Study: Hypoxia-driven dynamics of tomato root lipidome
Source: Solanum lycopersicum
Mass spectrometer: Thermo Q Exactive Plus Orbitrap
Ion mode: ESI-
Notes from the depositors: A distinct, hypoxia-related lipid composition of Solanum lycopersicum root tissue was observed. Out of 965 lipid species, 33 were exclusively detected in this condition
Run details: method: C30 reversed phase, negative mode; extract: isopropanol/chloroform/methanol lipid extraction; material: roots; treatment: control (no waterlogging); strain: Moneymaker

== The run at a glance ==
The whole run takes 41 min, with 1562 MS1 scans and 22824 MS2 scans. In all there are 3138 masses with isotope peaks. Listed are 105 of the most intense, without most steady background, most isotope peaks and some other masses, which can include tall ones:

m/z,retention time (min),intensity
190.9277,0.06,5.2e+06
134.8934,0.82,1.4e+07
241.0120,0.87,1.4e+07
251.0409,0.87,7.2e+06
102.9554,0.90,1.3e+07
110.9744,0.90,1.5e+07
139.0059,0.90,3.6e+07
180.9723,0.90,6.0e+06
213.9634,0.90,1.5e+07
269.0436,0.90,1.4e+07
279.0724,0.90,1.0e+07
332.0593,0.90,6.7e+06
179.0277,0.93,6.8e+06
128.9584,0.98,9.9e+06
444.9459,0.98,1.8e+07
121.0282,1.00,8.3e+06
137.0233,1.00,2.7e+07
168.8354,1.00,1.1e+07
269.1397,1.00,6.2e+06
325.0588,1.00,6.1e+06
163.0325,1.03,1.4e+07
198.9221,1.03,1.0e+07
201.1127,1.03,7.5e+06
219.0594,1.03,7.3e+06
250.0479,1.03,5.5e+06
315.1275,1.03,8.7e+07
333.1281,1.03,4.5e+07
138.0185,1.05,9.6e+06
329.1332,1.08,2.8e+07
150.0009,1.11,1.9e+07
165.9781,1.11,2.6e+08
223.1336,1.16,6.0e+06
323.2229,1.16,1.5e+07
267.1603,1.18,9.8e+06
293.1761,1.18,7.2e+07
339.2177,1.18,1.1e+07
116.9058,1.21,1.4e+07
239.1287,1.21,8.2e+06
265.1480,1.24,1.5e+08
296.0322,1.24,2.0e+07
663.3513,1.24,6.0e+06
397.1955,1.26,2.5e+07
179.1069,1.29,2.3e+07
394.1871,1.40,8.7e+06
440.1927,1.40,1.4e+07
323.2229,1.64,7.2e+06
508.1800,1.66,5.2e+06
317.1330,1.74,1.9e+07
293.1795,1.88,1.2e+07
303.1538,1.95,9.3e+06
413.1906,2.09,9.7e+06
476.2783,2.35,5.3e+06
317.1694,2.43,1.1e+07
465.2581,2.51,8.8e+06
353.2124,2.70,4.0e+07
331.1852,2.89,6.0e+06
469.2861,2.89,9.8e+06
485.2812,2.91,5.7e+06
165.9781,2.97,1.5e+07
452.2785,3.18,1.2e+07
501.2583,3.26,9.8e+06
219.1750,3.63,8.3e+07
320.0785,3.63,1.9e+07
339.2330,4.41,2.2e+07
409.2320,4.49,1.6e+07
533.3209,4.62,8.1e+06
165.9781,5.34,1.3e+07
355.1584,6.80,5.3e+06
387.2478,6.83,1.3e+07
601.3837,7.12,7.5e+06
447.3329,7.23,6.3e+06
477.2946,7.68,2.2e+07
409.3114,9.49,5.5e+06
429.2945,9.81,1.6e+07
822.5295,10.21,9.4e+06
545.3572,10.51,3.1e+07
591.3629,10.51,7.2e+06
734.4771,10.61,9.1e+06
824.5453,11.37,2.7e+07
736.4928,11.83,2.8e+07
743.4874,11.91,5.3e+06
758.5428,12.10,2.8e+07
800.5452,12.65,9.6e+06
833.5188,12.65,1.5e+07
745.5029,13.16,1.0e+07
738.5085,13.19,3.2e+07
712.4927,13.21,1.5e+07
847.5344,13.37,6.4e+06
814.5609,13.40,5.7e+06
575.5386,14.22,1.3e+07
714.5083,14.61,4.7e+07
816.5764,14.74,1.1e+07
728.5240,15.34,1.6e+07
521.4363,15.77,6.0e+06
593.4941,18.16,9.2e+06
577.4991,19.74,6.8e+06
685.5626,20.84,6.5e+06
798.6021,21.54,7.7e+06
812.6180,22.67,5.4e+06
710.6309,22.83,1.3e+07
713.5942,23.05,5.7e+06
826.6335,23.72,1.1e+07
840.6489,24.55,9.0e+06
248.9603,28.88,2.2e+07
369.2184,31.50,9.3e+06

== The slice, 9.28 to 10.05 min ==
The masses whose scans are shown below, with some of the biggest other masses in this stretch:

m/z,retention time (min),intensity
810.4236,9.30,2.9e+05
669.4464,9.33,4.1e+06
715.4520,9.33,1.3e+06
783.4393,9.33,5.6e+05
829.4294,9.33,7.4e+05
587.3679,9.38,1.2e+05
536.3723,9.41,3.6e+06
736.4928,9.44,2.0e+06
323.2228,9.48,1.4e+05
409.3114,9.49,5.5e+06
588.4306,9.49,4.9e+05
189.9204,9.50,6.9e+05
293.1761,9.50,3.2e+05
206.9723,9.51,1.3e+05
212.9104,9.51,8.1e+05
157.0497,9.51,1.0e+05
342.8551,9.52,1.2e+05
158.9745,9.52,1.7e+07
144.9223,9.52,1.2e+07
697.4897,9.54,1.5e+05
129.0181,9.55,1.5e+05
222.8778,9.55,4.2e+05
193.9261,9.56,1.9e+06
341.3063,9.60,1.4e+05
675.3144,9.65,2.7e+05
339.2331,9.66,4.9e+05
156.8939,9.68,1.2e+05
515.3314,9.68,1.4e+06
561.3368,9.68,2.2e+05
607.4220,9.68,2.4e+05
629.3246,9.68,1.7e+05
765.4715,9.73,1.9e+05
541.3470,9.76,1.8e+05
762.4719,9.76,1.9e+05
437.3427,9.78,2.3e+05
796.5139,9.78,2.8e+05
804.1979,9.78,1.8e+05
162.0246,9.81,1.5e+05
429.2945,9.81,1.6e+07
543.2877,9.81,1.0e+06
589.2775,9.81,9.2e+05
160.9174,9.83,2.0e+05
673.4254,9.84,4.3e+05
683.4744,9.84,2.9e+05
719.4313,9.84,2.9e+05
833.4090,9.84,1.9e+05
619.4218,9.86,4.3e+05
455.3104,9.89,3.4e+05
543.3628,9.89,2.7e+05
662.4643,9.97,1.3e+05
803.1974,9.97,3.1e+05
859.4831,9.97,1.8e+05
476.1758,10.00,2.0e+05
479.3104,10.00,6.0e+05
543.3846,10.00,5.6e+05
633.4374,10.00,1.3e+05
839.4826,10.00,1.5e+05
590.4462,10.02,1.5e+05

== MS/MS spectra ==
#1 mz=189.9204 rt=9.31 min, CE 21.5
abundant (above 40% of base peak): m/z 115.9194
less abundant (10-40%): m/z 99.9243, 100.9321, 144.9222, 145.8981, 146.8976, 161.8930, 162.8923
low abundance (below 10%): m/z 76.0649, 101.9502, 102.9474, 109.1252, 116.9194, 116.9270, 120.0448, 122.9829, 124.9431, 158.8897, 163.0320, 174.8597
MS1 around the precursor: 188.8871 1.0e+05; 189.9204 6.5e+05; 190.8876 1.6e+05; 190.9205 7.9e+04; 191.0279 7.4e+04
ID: Likely inorganic or metal-containing ion. (p = 0.80)

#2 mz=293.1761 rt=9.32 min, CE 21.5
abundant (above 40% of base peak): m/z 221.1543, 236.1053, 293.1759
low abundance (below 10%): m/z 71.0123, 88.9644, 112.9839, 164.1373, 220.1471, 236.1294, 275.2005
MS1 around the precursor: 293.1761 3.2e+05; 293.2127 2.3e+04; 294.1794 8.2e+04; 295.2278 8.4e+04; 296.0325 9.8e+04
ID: C17H25O4-; most likely C17H26O4 as [M-H]-. No structure assigned. (p = 0.99).
Possible structures for C17H26O4 [M-H]- (probability):
- CC(C)(C)C1=CC(O)(CCC(=O)O)C=C(C(C)(C)C)C1=O (0.37)
- CCOC(=O)C1=CC(O)(C(C)(C)C)C(=O)C(C(C)(C)C)=C1 (0.04)
- (3,5-ditert-butyl-4-hydroxyphenyl) 3-hydroxypropanoate, CC(C)(C)c1cc(OC(=O)CCO)cc(C(C)(C)C)c1O (0.04)
- other (0.55)
Peak formulas, by exact mass:
- m/z 221.1543 C14H21O2- (C3H4O2 lost)
- m/z 236.1053 C13H16O4-•
- m/z 293.1759 C17H25O4- precursor

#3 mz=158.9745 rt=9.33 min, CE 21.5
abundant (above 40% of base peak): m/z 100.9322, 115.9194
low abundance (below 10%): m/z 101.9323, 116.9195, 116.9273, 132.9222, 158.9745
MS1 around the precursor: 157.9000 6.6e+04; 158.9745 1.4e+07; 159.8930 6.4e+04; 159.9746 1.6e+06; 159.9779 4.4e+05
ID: Likely inorganic or metal-containing ion. (p = 0.80)

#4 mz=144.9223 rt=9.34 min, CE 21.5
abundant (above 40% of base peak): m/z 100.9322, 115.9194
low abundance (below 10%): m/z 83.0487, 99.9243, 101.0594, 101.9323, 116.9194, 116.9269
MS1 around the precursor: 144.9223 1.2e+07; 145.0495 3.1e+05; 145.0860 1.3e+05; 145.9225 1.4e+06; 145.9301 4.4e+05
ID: Likely inorganic or metal-containing ion. (p = 0.80)

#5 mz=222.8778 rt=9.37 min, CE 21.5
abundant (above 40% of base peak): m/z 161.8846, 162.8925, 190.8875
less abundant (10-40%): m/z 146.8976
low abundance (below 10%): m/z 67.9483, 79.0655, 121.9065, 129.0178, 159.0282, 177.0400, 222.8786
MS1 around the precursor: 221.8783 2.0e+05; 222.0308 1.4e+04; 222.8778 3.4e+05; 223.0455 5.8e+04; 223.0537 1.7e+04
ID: Likely inorganic or metal-containing ion. (p = 0.80)

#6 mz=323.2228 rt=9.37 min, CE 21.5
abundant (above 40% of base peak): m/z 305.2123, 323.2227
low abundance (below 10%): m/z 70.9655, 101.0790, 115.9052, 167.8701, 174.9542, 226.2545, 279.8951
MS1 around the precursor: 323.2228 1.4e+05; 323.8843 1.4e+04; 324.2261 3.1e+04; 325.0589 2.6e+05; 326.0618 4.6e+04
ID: The ion is C19H31O4-. (p = 0.99).
Peak formulas, by exact mass:
- m/z 305.2123 C19H29O3- (H2O lost)
- m/z 323.2227 C19H31O4- precursor

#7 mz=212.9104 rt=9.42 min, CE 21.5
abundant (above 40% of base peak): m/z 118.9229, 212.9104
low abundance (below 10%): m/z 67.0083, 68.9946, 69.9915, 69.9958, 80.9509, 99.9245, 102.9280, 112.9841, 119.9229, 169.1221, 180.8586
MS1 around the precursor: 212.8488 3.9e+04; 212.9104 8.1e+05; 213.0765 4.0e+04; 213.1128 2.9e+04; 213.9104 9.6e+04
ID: Likely inorganic or metal-containing ion. (p = 0.80)

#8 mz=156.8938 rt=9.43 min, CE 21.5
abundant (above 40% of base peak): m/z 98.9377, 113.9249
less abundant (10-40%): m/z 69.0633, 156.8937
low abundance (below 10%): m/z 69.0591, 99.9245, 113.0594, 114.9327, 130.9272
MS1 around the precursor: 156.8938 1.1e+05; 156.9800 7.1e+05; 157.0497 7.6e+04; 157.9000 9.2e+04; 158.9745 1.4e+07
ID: Likely inorganic or metal-containing ion. (p = 0.80) The spectrum may be mixed.

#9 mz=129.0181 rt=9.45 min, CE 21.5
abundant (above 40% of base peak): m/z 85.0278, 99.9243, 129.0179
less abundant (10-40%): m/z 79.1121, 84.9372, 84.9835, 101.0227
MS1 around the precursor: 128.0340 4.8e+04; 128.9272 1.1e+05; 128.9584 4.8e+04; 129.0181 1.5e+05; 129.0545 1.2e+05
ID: Likely inorganic or metal-containing ion. (p = 0.80) The spectrum may be mixed.

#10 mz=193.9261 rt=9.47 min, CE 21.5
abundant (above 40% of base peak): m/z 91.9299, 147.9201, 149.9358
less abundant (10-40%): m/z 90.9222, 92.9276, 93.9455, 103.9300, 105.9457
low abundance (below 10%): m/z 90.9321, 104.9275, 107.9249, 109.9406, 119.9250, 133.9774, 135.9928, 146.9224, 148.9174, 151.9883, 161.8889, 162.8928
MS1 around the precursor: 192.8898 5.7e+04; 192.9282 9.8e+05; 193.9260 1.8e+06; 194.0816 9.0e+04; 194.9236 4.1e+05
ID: Likely inorganic or metal-containing ion. (p = 0.80)

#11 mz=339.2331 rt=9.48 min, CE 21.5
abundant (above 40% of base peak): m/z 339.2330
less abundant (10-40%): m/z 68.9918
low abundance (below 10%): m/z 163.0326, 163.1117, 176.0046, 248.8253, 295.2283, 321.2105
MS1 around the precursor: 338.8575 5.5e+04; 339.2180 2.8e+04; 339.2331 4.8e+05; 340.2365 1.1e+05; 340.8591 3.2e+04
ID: The ion is C23H31O2-.

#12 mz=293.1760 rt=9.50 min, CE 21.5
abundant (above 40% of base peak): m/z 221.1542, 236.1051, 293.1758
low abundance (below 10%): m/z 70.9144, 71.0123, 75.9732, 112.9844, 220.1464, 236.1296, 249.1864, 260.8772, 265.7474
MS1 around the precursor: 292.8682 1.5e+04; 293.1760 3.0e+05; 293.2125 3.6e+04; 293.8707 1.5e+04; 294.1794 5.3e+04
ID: C17H25O4-; most likely C17H26O4 as [M-H]-. No structure assigned. (p = 0.99).
Possible structures for C17H26O4 [M-H]- (probability):
- CC(C)(C)C1=CC(O)(CCC(=O)O)C=C(C(C)(C)C)C1=O (0.37)
- CCOC(=O)C1=CC(O)(C(C)(C)C)C(=O)C(C(C)(C)C)=C1 (0.04)
- (3,5-ditert-butyl-4-hydroxyphenyl) 3-hydroxypropanoate, CC(C)(C)c1cc(OC(=O)CCO)cc(C(C)(C)C)c1O (0.04)
- other (0.55)
Peak formulas, by exact mass:
- m/z 221.1542 C14H21O2- (C3H4O2 lost)
- m/z 236.1051 C13H16O4-•
- m/z 293.1758 C17H25O4- precursor

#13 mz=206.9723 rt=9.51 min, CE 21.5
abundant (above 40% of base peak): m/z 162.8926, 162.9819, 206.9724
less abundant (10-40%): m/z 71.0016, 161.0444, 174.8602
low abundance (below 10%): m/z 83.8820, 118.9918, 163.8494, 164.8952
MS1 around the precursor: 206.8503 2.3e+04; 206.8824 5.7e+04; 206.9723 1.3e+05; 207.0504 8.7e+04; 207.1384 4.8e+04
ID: Likely inorganic or metal-containing ion. (p = 0.80) The spectrum may be mixed.

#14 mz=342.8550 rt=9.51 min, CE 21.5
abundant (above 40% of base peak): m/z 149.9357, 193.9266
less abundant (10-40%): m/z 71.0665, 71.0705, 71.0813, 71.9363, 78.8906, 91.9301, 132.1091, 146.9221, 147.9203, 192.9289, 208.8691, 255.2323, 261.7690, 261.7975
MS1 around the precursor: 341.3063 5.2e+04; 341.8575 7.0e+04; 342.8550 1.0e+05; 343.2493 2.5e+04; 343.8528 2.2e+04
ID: Likely inorganic or metal-containing ion. (p = 0.80)

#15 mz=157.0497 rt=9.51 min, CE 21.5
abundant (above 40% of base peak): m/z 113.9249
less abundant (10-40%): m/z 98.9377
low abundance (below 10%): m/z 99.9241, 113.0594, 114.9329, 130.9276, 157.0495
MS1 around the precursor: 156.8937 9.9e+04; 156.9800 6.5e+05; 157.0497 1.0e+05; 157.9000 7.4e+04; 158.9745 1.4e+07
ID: Likely inorganic or metal-containing ion. (p = 0.80) The spectrum may be mixed.

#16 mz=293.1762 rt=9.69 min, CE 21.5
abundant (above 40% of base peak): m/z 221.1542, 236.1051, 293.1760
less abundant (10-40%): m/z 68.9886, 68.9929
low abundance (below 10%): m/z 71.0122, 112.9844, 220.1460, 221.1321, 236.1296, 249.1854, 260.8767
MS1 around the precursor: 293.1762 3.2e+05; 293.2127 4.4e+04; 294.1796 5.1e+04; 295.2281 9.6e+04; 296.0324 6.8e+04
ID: C17H25O4-; most likely C17H26O4 as [M-H]-. No structure assigned. (p = 0.97).
Possible structures for C17H26O4 [M-H]- (probability):
- CC(C)(C)C1=CC(O)(CCC(=O)O)C=C(C(C)(C)C)C1=O (0.36)
- CCOC(=O)C1=CC(O)(C(C)(C)C)C(=O)C(C(C)(C)C)=C1 (0.04)
- (3,5-ditert-butyl-4-hydroxyphenyl) 3-hydroxypropanoate, CC(C)(C)c1cc(OC(=O)CCO)cc(C(C)(C)C)c1O (0.04)
- other (0.56)
Peak formulas, by exact mass:
- m/z 221.1542 C14H21O2- (C3H4O2 lost)
- m/z 236.1051 C13H16O4-•
- m/z 293.1760 C17H25O4- precursor

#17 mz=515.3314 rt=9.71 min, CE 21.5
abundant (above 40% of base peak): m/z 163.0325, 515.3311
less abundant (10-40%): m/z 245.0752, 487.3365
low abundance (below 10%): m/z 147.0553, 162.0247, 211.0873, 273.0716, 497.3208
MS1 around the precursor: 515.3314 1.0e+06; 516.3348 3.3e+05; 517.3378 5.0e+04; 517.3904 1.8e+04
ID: Neutral losses: H2O to 497.3208, CO to 487.3365. Formula: undetermined. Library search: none.

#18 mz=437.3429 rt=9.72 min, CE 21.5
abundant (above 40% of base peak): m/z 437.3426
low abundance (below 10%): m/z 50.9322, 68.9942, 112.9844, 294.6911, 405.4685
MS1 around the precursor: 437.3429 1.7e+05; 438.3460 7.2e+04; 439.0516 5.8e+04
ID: Tentative composition C30H45O2-.

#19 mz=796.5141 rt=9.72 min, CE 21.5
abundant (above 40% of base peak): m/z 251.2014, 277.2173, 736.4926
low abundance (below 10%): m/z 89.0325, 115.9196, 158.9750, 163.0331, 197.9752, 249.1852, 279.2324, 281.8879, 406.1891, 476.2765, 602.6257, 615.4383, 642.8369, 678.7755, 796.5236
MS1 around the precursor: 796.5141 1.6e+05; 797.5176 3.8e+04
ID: The fragments point to phosphatidylcholine: PC 16:2_18:3, C42H74NO8P, [M+HCOO]-. Double-bond positions are not determined.
Peak formulas, by exact mass:
- m/z 249.1852 C16H25O2-
- m/z 251.2014 C16H27O2-
- m/z 277.2173 C18H29O2-
- m/z 279.2324 C18H31O2-
- m/z 736.4926 C41H71NO8P- (C2H4O2 lost)

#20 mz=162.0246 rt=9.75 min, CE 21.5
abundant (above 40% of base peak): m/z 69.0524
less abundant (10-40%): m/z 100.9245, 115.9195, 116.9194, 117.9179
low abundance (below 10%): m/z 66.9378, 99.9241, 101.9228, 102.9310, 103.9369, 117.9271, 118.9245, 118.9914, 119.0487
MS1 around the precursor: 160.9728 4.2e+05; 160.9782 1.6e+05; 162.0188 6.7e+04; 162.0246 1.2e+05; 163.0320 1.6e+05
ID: Likely inorganic or metal-containing ion. (p = 0.65) The spectrum may be mixed.

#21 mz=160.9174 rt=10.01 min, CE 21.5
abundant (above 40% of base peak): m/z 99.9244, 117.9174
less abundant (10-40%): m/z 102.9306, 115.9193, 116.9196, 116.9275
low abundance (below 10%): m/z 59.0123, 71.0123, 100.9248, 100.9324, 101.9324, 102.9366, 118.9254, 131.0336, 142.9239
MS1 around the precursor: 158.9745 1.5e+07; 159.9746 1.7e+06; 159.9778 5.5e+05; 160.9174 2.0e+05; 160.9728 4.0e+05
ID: Likely inorganic or metal-containing ion. (p = 0.80) The spectrum may be mixed.

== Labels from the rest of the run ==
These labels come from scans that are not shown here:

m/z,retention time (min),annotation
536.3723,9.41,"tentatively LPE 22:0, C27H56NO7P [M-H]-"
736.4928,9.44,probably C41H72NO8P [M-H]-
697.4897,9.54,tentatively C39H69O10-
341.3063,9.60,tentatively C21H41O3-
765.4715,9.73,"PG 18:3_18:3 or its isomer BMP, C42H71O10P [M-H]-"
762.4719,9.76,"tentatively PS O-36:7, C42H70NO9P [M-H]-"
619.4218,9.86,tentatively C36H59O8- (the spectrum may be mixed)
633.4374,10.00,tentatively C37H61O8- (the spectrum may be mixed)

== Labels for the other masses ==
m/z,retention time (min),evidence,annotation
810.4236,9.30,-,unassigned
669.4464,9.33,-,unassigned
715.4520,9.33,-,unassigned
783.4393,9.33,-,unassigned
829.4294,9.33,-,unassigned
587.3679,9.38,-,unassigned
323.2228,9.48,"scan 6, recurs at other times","C19H31O4- (perhaps background, or a peak's tail)"
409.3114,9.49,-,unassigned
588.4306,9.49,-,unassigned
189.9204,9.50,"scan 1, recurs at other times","probably an inorganic or metal-containing ion (perhaps background, or a peak's tail)"
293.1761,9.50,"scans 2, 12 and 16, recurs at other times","probably C17H26O4 [M-H]- (perhaps background, or a peak's tail)"
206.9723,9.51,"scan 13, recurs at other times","probably an inorganic or metal-containing ion (perhaps background, or a peak's tail)"
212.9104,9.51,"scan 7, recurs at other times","probably an inorganic or metal-containing ion (perhaps background, or a peak's tail)"
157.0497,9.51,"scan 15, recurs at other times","probably an inorganic or metal-containing ion (perhaps background, or a peak's tail)"
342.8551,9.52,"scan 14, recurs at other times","probably an inorganic or metal-containing ion (perhaps background, or a peak's tail)"
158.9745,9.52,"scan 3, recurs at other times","probably an inorganic or metal-containing ion (perhaps background, or a peak's tail)"
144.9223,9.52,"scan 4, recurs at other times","probably an inorganic or metal-containing ion (perhaps background, or a peak's tail)"
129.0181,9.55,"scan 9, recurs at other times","probably an inorganic or metal-containing ion (perhaps background, or a peak's tail)"
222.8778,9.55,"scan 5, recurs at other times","probably an inorganic or metal-containing ion (perhaps background, or a peak's tail)"
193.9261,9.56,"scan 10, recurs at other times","probably an inorganic or metal-containing ion (perhaps background, or a peak's tail)"
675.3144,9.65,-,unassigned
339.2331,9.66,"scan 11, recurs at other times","probably C23H31O2- (perhaps background, or a peak's tail)"
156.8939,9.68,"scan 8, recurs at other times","probably an inorganic or metal-containing ion (perhaps background, or a peak's tail)"
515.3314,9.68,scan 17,unassigned
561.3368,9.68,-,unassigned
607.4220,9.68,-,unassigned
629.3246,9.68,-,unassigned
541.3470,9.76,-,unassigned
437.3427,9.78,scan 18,tentatively C30H45O2-
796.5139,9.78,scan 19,"PC 16:2_18:3, C42H74NO8P [M+HCOO]-"
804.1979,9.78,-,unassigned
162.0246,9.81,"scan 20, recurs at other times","probably an inorganic or metal-containing ion (perhaps background, or a peak's tail)"
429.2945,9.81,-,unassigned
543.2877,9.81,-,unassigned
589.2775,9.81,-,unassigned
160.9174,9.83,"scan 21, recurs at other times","probably an inorganic or metal-containing ion (perhaps background, or a peak's tail)"
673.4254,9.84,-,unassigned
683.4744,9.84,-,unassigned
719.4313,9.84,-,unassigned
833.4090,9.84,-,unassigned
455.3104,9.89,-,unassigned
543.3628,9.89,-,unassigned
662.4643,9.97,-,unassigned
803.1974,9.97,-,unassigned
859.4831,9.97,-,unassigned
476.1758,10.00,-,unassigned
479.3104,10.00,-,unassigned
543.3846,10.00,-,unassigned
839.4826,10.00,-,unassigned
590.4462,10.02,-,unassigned